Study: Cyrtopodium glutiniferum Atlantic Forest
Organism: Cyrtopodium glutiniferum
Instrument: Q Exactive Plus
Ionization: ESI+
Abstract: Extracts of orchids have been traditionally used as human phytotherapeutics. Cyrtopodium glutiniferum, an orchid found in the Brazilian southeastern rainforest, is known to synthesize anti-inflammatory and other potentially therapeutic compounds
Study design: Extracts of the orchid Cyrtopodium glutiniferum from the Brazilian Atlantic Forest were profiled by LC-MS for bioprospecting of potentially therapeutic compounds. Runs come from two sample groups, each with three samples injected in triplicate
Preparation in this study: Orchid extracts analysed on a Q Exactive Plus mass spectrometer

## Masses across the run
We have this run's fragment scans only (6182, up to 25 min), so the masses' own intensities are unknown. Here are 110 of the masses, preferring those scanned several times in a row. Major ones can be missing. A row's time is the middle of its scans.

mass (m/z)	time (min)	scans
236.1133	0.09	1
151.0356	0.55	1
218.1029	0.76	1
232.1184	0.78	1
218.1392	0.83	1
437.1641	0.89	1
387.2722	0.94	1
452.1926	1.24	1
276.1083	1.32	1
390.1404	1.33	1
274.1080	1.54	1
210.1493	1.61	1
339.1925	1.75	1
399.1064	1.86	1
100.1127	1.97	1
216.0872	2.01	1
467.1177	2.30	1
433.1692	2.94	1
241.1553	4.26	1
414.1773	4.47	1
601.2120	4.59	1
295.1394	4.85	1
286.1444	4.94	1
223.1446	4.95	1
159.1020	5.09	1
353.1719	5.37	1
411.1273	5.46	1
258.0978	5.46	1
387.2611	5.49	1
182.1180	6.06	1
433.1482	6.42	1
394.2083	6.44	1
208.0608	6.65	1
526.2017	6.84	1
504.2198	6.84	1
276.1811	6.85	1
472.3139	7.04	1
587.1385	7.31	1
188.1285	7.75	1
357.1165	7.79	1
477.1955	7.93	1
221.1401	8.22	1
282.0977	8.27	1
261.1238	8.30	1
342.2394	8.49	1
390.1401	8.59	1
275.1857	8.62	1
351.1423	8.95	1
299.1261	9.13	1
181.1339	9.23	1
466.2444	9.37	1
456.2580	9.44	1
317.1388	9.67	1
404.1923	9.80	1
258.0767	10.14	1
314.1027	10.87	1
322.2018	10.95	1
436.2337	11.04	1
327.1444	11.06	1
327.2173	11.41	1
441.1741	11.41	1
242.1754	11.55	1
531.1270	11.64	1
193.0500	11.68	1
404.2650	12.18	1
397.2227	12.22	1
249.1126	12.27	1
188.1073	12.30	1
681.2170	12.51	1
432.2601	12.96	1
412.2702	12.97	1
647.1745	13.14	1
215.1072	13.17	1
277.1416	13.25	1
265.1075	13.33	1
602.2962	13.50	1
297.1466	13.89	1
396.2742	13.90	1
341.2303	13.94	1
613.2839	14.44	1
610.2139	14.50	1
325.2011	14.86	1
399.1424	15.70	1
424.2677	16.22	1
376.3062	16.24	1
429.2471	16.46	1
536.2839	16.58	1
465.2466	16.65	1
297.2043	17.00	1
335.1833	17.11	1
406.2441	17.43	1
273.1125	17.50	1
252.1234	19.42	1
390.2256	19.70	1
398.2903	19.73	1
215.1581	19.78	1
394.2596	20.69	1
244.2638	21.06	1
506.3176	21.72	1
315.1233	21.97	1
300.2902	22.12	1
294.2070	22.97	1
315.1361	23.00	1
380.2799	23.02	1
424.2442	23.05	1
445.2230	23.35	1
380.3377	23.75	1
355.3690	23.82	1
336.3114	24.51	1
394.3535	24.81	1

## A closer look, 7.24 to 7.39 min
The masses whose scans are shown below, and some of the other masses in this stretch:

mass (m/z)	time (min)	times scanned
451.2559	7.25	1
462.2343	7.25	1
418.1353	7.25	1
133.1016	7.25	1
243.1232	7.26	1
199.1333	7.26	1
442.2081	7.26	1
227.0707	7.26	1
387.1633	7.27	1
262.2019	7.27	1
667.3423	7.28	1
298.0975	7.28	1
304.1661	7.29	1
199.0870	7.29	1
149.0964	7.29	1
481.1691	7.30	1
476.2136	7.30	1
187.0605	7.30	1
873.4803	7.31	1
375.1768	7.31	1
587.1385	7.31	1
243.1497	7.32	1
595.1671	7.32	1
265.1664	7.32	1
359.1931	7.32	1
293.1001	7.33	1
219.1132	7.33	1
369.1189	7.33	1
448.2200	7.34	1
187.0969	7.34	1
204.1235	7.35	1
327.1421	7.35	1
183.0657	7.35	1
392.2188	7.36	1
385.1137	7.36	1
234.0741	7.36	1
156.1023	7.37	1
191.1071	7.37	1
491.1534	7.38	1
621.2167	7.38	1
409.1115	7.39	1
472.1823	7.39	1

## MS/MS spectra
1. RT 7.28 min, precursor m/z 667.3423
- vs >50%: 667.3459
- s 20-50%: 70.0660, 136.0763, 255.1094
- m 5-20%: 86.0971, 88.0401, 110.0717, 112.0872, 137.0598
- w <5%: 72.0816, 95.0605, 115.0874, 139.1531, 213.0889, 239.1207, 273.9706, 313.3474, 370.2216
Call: Small ions: 136.0763 C8H10NO+, 115.0874 C5H11N2O+, 112.0872 C5H10N3+, 110.0717 C5H8N3+, 95.0605 C5H7N2+, 88.0401 C3H6NO2+, 86.0971 C5H12N+, 72.0816 C4H10N+, 70.0660 C4H8N+. No formula scored well. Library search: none.

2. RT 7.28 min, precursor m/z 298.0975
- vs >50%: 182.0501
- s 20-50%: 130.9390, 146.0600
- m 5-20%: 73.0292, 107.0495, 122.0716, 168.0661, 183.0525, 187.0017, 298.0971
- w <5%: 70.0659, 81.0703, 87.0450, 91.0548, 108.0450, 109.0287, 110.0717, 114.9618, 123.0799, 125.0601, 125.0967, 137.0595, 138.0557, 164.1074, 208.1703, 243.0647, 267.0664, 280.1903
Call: Ion C11H16N5O3S+, likely [M+H]+ of C11H15N5O3S; structure open. Estimated probability 0.96.
Ranked candidates for C11H15N5O3S [M+H]+: CSc1nc(N)c2ncn(C3CC(O)C(CO)O3)c2n1 (0.07) | CSc1nc(N)nc2c1ncn2C1CC(O)C(CO)O1 (0.04) | CSc1nc2c(N)ncnc2n1C1CC(O)C(CO)O1 (0.04) | other (0.85)
Peak assignments: m/z 73.0292 C3H5O2+ | m/z 87.0450 C4H7O2+ | m/z 91.0548 C7H7+ | m/z 107.0495 C7H7O+ | m/z 108.0450 C6H6NO+ | m/z 110.0717 C5H8N3+ | m/z 122.0716 C6H8N3+ | m/z 146.0600 C9H8NO+ | m/z 168.0661 C8H10NO3+ | m/z 182.0501 C6H8N5S+ | m/z 298.0971 C11H16N5O3S+ (precursor)

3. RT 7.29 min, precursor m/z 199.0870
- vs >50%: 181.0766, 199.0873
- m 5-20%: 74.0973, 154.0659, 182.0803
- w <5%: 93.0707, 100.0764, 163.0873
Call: Ion C12H11N2O+, likely [M+H]+ of C12H10N2O; structure open. Estimated probability 0.97.
Ranked candidates for C12H10N2O [M+H]+: OCc1nccc2c1[nH]c1ccccc12 (0.18) | 9H-pyrido[3,4-b]indol-3-ylmethanol, OCc1cc2c(cn1)[nH]c1ccccc12 (0.09) | other (0.73)
Peak assignments: m/z 154.0659 C11H8N+ loss of CH3NO | m/z 181.0766 C12H9N2+ loss of H2O | m/z 199.0873 C12H11N2O+ (precursor)

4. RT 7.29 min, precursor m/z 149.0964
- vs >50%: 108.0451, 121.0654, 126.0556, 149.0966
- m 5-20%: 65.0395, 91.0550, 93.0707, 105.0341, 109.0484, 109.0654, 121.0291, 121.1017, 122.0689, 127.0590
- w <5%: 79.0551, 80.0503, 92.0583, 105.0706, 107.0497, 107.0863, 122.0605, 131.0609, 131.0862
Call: The ion is C10H13O+.

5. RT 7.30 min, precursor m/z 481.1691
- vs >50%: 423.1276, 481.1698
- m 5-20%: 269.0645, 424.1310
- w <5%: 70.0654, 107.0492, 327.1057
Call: Ion formula probably C21H30NaO11+. Estimated probability 0.82.
Peak assignments: m/z 269.0645 C10H14NaO7+ | m/z 423.1276 C18H24NaO10+ loss of C3H6O | m/z 481.1698 C21H30NaO11+ (precursor)

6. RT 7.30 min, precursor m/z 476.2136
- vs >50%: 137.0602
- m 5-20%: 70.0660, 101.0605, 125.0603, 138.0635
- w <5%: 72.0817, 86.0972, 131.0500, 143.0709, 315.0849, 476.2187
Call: Ion C21H34NO11+, likely [M+NH4]+ of C21H30O11; structure open. Estimated probability 0.99.
Peak assignments: m/z 101.0605 C5H9O2+ | m/z 125.0603 C7H9O2+ | m/z 137.0602 C8H9O2+ | m/z 476.2187 C21H34NO11+ (precursor)

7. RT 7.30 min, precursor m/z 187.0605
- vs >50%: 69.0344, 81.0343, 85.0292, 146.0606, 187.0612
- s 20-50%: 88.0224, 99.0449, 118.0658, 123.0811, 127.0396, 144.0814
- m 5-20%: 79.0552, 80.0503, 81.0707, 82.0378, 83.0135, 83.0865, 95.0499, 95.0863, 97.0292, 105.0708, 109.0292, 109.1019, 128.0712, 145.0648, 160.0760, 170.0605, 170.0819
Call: The ion is C8H11O5+. Estimated probability 1.00.
Ranked candidates: CC(=O)OC1C2OCC(O2)C(O)C1O as [M+H-H2O]+ (0.15) | CC(=O)OC1C(O)C2COC(O2)C1O as [M+H-H2O]+ (0.12) | CC(=O)OC1C2OCC(O2)C2OC21 as [M+H]+ (0.03) | other (0.70)
Peak assignments: m/z 69.0344 C4H5O+ | m/z 79.0552 C6H7+ | m/z 81.0343 C5H5O+ | m/z 81.0707 C6H9+ | m/z 83.0135 C4H3O2+ | m/z 85.0292 C4H5O2+ | m/z 95.0499 C6H7O+ loss of C2H4O4 | m/z 97.0292 C5H5O2+ loss of C3H6O3 | m/z 99.0449 C5H7O2+ loss of C3H4O3 | m/z 109.0292 C6H5O2+ loss of C2H6O3 | m/z 127.0396 C6H7O3+ loss of C2H4O2 | m/z 187.0612 C8H11O5+ (precursor)

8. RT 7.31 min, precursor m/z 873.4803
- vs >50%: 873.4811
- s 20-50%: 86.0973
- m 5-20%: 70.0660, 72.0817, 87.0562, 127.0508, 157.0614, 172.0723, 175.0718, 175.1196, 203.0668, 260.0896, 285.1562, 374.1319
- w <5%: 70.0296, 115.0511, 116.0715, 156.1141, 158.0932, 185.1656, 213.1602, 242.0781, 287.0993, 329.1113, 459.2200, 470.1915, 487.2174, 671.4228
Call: Small ions: 172.0723 C6H10N3O3+, 158.0932 C6H12N3O2+, 157.0614 C6H9N2O3+, 156.1141 C7H14N3O+, 127.0508 C5H7N2O2+, 116.0715 C5H10NO2+, 115.0511 C4H7N2O2+, 87.0562 C3H7N2O+, 86.0973 C5H12N+, 72.0817 C4H10N+, 70.0660 C4H8N+, 70.0296 C3H4NO+. No formula scored well. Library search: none.

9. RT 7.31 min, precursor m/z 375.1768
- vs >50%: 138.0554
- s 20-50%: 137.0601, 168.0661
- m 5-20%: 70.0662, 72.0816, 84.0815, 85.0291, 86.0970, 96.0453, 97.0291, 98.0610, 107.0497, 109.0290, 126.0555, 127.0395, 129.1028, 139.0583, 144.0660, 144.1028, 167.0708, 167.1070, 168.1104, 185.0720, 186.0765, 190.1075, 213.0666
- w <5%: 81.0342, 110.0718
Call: Ion C16H27N2O8+, likely [M+H-H2O]+ of C16H28N2O9; structure open. This scan alone may not settle the call. Estimated probability 0.77.
Ranked candidates for C16H28N2O9 [M+H-H2O]+: CC(=O)NC1C(O)OC(CO)C(O)C1OC(C)C(=O)NC(C(=O)O)C(C)C (in silico) (0.13) | other (0.87)
Peak assignments: m/z 70.0662 C4H8N+ | m/z 72.0816 C4H10N+ | m/z 81.0342 C5H5O+ | m/z 84.0815 C5H10N+ | m/z 85.0291 C4H5O2+ | m/z 86.0970 C5H12N+ | m/z 96.0453 C5H6NO+ | m/z 97.0291 C5H5O2+ | m/z 98.0610 C5H8NO+ | m/z 107.0497 C7H7O+ | m/z 109.0290 C6H5O2+ | m/z 126.0555 C6H8NO2+ | m/z 127.0395 C6H7O3+ | m/z 129.1028 C6H13N2O+ | m/z 137.0601 C8H9O2+ | m/z 138.0554 C7H8NO2+ | m/z 144.0660 C6H10NO3+ | m/z 144.1028 C7H14NO2+ | m/z 167.0708 C9H11O3+ | m/z 167.1070 C10H15O2+ | m/z 168.0661 C8H10NO3+ | m/z 185.0720 C11H9N2O+ | m/z 186.0765 C8H12NO4+ | m/z 190.1075 C8H16NO4+

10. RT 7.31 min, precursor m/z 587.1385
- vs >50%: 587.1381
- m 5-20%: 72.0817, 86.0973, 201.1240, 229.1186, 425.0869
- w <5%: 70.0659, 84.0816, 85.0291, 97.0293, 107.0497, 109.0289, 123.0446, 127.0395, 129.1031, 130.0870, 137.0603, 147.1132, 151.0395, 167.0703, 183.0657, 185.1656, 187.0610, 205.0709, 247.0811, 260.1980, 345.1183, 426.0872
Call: Precursor loses C6H10O5 to 425.0869. Small ions: 147.1132 C6H15N2O2+, 130.0870 C6H12NO2+, 129.1031 C6H13N2O+, 127.0395 C6H7O3+, 123.0446 C7H7O2+, 109.0289 C6H5O2+, 107.0497 C7H7O+, 97.0293 C5H5O2+, 86.0973 C5H12N+, 85.0291 C4H5O2+, 84.0816 C5H10N+, 70.0659 C4H8N+. No formula scored well. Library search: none.

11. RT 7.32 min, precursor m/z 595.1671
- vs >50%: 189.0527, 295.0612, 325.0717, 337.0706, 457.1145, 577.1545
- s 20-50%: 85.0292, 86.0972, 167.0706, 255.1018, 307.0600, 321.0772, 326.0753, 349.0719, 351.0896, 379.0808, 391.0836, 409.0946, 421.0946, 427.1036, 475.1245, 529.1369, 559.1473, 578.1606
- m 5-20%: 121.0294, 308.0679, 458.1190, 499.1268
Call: The ion is best explained as C27H22F3N8O5+.
Peak assignments: m/z 85.0292 C4H5O2+ | m/z 86.0972 C5H12N+ | m/z 308.0679 C16H10N3O4+ | m/z 409.0946 C23H13N4O4+ | m/z 421.0946 C24H13N4O4+ | m/z 499.1268 C25H14F3N8O+ | m/z 529.1369 C26H16F3N8O2+ | m/z 559.1473 C27H18F3N8O3+ loss of 2 H2O

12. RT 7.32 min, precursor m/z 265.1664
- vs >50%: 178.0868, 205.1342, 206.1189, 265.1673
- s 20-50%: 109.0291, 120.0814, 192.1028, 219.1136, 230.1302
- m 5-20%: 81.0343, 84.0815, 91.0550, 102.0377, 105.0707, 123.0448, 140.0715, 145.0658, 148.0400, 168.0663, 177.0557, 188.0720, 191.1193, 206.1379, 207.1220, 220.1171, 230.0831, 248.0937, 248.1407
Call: Ion formula probably C13H21N4O2+. The call may need more than this one scan. Estimated probability 0.64.
Peak assignments: m/z 81.0343 C5H5O+ | m/z 84.0815 C5H10N+ | m/z 91.0550 C7H7+ | m/z 105.0707 C8H9+ | m/z 109.0291 C6H5O2+ | m/z 120.0814 C8H10N+ | m/z 123.0448 C7H7O2+ | m/z 140.0715 C7H10NO2+ | m/z 145.0658 C10H9O+ | m/z 148.0400 C8H6NO2+ | m/z 178.0868 C10H12NO2+ loss of C3H9N3 | m/z 191.1193 C11H15N2O+ loss of C2H6N2O | m/z 192.1028 C11H14NO2+ loss of C2H7N3 | m/z 205.1342 C12H17N2O+ loss of CH4N2O | m/z 206.1189 C12H16NO2+ loss of CH5N3 | m/z 219.1136 C12H15N2O2+ loss of CH6N2 | m/z 230.1302 C13H16N3O+ loss of H2O + NH3 | m/z 248.1407 C13H18N3O2+ loss of NH3 | m/z 265.1673 C13H21N4O2+ (precursor)

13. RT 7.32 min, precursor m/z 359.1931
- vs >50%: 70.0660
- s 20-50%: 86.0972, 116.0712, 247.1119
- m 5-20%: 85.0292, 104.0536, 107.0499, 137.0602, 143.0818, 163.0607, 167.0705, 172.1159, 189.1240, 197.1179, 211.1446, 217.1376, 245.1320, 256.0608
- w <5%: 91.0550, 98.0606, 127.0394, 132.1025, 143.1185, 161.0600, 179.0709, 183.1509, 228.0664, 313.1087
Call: Small ions: 143.0818 C6H11N2O2+, 116.0712 C5H10NO2+, 107.0499 C7H7O+, 86.0972 C5H12N+, 85.0292 C4H5O2+, 70.0660 C4H8N+. No formula scored well. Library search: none.

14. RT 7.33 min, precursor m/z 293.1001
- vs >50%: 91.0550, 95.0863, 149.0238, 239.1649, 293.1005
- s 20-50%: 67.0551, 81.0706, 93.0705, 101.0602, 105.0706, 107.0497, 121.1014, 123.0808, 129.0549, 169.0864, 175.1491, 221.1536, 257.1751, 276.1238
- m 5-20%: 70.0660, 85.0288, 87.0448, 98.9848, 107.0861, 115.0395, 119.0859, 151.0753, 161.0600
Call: Small ions: 129.0549 C6H9O3+, 123.0808 C8H11O+, 121.1014 C9H13+, 119.0859 C9H11+, 115.0395 C5H7O3+, 107.0861 C8H11+, 107.0497 C7H7O+, 105.0706 C8H9+, 101.0602 C5H9O2+, 95.0863 C7H11+, 93.0705 C7H9+, 91.0550 C7H7+, 87.0448 C4H7O2+, 85.0288 C4H5O2+, 81.0706 C6H9+, 70.0660 C4H8N+, 67.0551 C5H7+. No formula scored well. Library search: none.

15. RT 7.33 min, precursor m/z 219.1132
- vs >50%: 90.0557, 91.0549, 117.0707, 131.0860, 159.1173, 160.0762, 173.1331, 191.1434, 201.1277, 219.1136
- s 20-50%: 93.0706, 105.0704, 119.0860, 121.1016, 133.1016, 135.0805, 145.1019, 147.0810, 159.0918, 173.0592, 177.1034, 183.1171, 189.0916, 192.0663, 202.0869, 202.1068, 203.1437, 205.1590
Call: Ion C12H15N2O2+, likely [M+H]+ of C12H14N2O2; structure open. Estimated probability 1.00.
Ranked candidates for C12H14N2O2 [M+H]+: N-Acetylserotonin, CC(=O)NCCc1c[nH]c2ccc(O)cc12 (0.44) | other (0.56)
Peak assignments: m/z 90.0557 C3H8NO2+ | m/z 91.0549 C7H7+ | m/z 93.0706 C7H9+ | m/z 105.0704 C8H9+ | m/z 117.0707 C9H9+ | m/z 119.0860 C9H11+ | m/z 121.1016 C9H13+ loss of C3H2N2O2 | m/z 131.0860 C10H11+ loss of C2H4N2O2 | m/z 133.1016 C10H13+ loss of C2H2N2O2 | m/z 135.0805 C9H11O+ loss of C3H4N2O | m/z 145.1019 C11H13+ loss of CH2N2O2 | m/z 147.0810 C10H11O+ loss of C2H4N2O | m/z 159.0918 C10H11N2+ loss of C2H4O2 | m/z 160.0762 C10H10NO+ loss of C2H5NO | m/z 177.1034 C10H13N2O+ loss of C2H2O | m/z 202.0869 C12H12NO2+ loss of NH3 | m/z 219.1136 C12H15N2O2+ (precursor)

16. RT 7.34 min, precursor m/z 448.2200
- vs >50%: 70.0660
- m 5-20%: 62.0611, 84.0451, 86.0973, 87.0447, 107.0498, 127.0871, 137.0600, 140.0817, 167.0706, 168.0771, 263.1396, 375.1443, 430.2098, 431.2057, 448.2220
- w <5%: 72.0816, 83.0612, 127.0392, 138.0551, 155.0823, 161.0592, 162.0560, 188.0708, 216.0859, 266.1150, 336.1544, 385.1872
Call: Ion C21H30N5O6+, likely [M+H]+ of C21H29N5O6; structure open. Estimated probability 0.79.
Peak assignments: m/z 62.0611 C2H8NO+ | m/z 70.0660 C4H8N+ | m/z 84.0451 C4H6NO+ | m/z 86.0973 C5H12N+ | m/z 87.0447 C4H7O2+ | m/z 107.0498 C7H7O+ | m/z 127.0871 C6H11N2O+ | m/z 137.0600 C8H9O2+ | m/z 140.0817 C6H10N3O+ | m/z 155.0823 C7H11N2O2+ | m/z 167.0706 C9H11O3+ | m/z 168.0771 C7H10N3O2+ | m/z 263.1396 C14H19N2O3+ | m/z 430.2098 C21H28N5O5+ loss of H2O | m/z 448.2220 C21H30N5O6+ (precursor)

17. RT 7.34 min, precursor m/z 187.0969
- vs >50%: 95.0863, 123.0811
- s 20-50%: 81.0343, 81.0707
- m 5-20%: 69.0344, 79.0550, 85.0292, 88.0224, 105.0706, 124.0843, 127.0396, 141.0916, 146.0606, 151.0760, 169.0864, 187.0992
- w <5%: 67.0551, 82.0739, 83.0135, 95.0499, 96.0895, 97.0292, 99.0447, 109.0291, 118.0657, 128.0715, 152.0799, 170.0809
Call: The ion is C9H15O4+. Estimated probability 1.00.
Peak assignments: m/z 67.0551 C5H7+ | m/z 69.0344 C4H5O+ | m/z 79.0550 C6H7+ | m/z 81.0343 C5H5O+ | m/z 81.0707 C6H9+ | m/z 85.0292 C4H5O2+ | m/z 95.0863 C7H11+ loss of C2H4O4 | m/z 105.0706 C8H9+ | m/z 109.0291 C6H5O2+ | m/z 123.0811 C8H11O+ loss of CH2O2 + H2O | m/z 127.0396 C6H7O3+ loss of C3H8O | m/z 141.0916 C8H13O2+ loss of CH2O2 | m/z 151.0760 C9H11O2+ loss of 2 H2O | m/z 169.0864 C9H13O3+ loss of H2O | m/z 187.0992 C9H15O4+ (precursor)

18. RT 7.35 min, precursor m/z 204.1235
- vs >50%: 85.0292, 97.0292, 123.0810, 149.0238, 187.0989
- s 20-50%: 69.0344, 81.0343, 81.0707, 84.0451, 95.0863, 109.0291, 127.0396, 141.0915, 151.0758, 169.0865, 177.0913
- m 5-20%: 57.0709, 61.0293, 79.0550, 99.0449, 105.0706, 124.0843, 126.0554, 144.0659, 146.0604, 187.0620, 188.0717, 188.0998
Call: The ion is C9H18NO4+. Estimated probability 0.93.
Peak assignments: m/z 57.0709 C4H9+ | m/z 61.0293 C2H5O2+ | m/z 69.0344 C4H5O+ | m/z 79.0550 C6H7+ | m/z 81.0343 C5H5O+ | m/z 81.0707 C6H9+ | m/z 85.0292 C4H5O2+ | m/z 95.0863 C7H11+ | m/z 97.0292 C5H5O2+ | m/z 99.0449 C5H7O2+ | m/z 105.0706 C8H9+ | m/z 109.0291 C6H5O2+ | m/z 123.0810 C8H11O+ | m/z 127.0396 C6H7O3+ | m/z 141.0915 C8H13O2+ loss of CH5NO2 | m/z 151.0758 C9H11O2+ loss of 2 H2O + NH3 | m/z 169.0865 C9H13O3+ loss of H2O + NH3

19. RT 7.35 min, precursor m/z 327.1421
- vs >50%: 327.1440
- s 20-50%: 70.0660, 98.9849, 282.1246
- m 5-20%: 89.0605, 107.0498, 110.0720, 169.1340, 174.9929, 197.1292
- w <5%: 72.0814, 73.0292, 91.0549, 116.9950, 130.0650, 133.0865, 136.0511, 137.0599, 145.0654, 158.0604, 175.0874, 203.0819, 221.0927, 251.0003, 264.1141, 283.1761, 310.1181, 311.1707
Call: Small ions: 169.1340 C9H17N2O+, 158.0604 C10H8NO+, 133.0865 C6H13O3+, 110.0720 C5H8N3+, 107.0498 C7H7O+, 91.0549 C7H7+, 89.0605 C4H9O2+, 73.0292 C3H5O2+, 70.0660 C4H8N+. No formula scored well. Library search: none.

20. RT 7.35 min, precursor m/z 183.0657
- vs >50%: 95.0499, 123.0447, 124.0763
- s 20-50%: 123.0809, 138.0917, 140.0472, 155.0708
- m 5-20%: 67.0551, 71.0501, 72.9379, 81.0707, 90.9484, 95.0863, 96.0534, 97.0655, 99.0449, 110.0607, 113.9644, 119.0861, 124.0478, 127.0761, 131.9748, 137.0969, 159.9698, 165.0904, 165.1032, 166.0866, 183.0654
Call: Tentatively Syringaldehyde, COc1cc(C=O)cc(OC)c1O or a related isomer (C9H10O4, [M+H]+). Estimated probability 0.69. Likely class: Phenols.
Ranked candidates for C9H10O4 [M+H]+: Syringaldehyde, COc1cc(C=O)cc(OC)c1O (0.25) | 2-hydroxy-3,4-dimethoxybenzaldehyde, COc1ccc(C=O)c(O)c1OC (0.05) | other (0.70)
Peak assignments: m/z 67.0551 C5H7+ | m/z 71.0501 C4H7O+ | m/z 81.0707 C6H9+ | m/z 95.0499 C6H7O+ loss of C3H4O3 | m/z 95.0863 C7H11+ loss of C2O4 | m/z 97.0655 C6H9O+ loss of C3H2O3 | m/z 99.0449 C5H7O2+ loss of C4H4O2 | m/z 123.0447 C7H7O2+ loss of C2H4O2 | m/z 127.0761 C7H11O2+ loss of C2O2 | m/z 140.0472 C7H8O3+• | m/z 155.0708 C8H11O3+ loss of CO | m/z 183.0654 C9H11O4+ (precursor)

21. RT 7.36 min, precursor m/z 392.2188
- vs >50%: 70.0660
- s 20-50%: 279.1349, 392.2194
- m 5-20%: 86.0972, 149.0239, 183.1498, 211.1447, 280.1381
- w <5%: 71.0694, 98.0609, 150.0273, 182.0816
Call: Tentatively Ile-Pro-Tyr, CCC(C)C(N)C(=O)N1CCCC1C(=O)NC(Cc1ccc(O)cc1)C(=O)O or a related isomer (C20H29N3O5, [M+H]+). Estimated probability 0.53. Likely class: Carboxylic acids and derivatives.
Ranked candidates for C20H29N3O5 [M+H]+: Ile-Pro-Tyr, CCC(C)C(N)C(=O)N1CCCC1C(=O)NC(Cc1ccc(O)cc1)C(=O)O (0.29) | Leu-Pro-Tyr, CC(C)CC(N)C(=O)N1CCCC1C(=O)NC(Cc1ccc(O)cc1)C(=O)O (0.15) | other (0.56)
Peak assignments: m/z 70.0660 C4H8N+ | m/z 86.0972 C5H12N+ | m/z 149.0239 C8H5O3+ | m/z 183.1498 C10H19N2O+ | m/z 211.1447 C11H19N2O2+ | m/z 279.1349 C14H19N2O4+ | m/z 392.2194 C20H30N3O5+ (precursor)

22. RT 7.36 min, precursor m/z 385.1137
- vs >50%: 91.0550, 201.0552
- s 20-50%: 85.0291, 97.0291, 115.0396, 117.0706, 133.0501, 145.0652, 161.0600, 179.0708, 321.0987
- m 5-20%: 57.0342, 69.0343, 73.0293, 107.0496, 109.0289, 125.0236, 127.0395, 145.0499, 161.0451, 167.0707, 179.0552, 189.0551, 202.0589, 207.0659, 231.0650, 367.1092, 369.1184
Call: Ion formula probably C17H21O10+. Estimated probability 0.82.
Peak assignments: m/z 57.0342 C3H5O+ | m/z 69.0343 C4H5O+ | m/z 73.0293 C3H5O2+ | m/z 85.0291 C4H5O2+ | m/z 91.0550 C7H7+ | m/z 97.0291 C5H5O2+ | m/z 107.0496 C7H7O+ | m/z 109.0289 C6H5O2+ | m/z 115.0396 C5H7O3+ | m/z 117.0706 C9H9+ | m/z 125.0236 C6H5O3+ | m/z 127.0395 C6H7O3+ | m/z 133.0501 C5H9O4+ | m/z 145.0499 C6H9O4+ | m/z 145.0652 C10H9O+ | m/z 161.0451 C6H9O5+ | m/z 161.0600 C10H9O2+ | m/z 167.0707 C9H11O3+ | m/z 179.0552 C6H11O6+ | m/z 179.0708 C10H11O3+ | m/z 189.0551 C11H9O3+ | m/z 201.0552 C12H9O3+ | m/z 207.0659 C11H11O4+ | m/z 321.0987 C16H17O7+ loss of CH2O2 + H2O

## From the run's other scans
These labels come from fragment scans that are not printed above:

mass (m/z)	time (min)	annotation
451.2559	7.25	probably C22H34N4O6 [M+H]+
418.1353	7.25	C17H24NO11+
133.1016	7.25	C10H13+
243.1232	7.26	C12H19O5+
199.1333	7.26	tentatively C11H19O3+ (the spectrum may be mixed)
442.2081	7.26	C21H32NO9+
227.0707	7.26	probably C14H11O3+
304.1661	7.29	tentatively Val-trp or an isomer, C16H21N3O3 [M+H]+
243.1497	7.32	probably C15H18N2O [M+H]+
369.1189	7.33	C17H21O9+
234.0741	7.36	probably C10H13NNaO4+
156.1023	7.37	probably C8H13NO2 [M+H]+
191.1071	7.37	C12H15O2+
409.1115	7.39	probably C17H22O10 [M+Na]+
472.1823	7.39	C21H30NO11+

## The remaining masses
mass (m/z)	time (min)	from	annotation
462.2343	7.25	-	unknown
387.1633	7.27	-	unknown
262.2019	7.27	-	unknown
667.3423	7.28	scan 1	unknown
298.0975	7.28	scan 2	probably C11H15N5O3S [M+H]+
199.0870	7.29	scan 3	probably C12H10N2O [M+H]+
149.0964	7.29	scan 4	probably C10H13O+
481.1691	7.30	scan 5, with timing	probably [M+Na]+ of the molecule that gives 476.2136 (C21H30O11)
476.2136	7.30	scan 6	probably C21H30O11 [M+NH4]+
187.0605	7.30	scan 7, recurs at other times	C8H11O5+ (perhaps background, or a peak's tail)
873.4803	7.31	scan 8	unknown
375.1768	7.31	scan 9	probably C16H28N2O9 [M+H-H2O]+
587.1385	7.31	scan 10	unknown
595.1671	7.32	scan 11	C27H22F3N8O5+
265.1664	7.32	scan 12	tentatively C13H21N4O2+
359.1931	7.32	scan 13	unknown
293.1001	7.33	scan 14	unknown
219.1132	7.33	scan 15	probably C12H14N2O2 [M+H]+
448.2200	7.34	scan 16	probably C21H29N5O6 [M+H]+
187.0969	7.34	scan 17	C9H15O4+
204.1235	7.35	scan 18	C9H18NO4+
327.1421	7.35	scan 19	unknown
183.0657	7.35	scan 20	tentatively Syringaldehyde or an isomer, C9H10O4 [M+H]+
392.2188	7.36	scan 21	tentatively Ile-Pro-Tyr or an isomer, C20H29N3O5 [M+H]+
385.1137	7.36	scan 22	tentatively C17H21O10+
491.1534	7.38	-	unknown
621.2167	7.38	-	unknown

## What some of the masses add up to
- At 7.30 min, 2 masses probably come from one molecule, C21H30O11: 476.2136 [M+NH4]+ and 481.1691 [M+Na]+.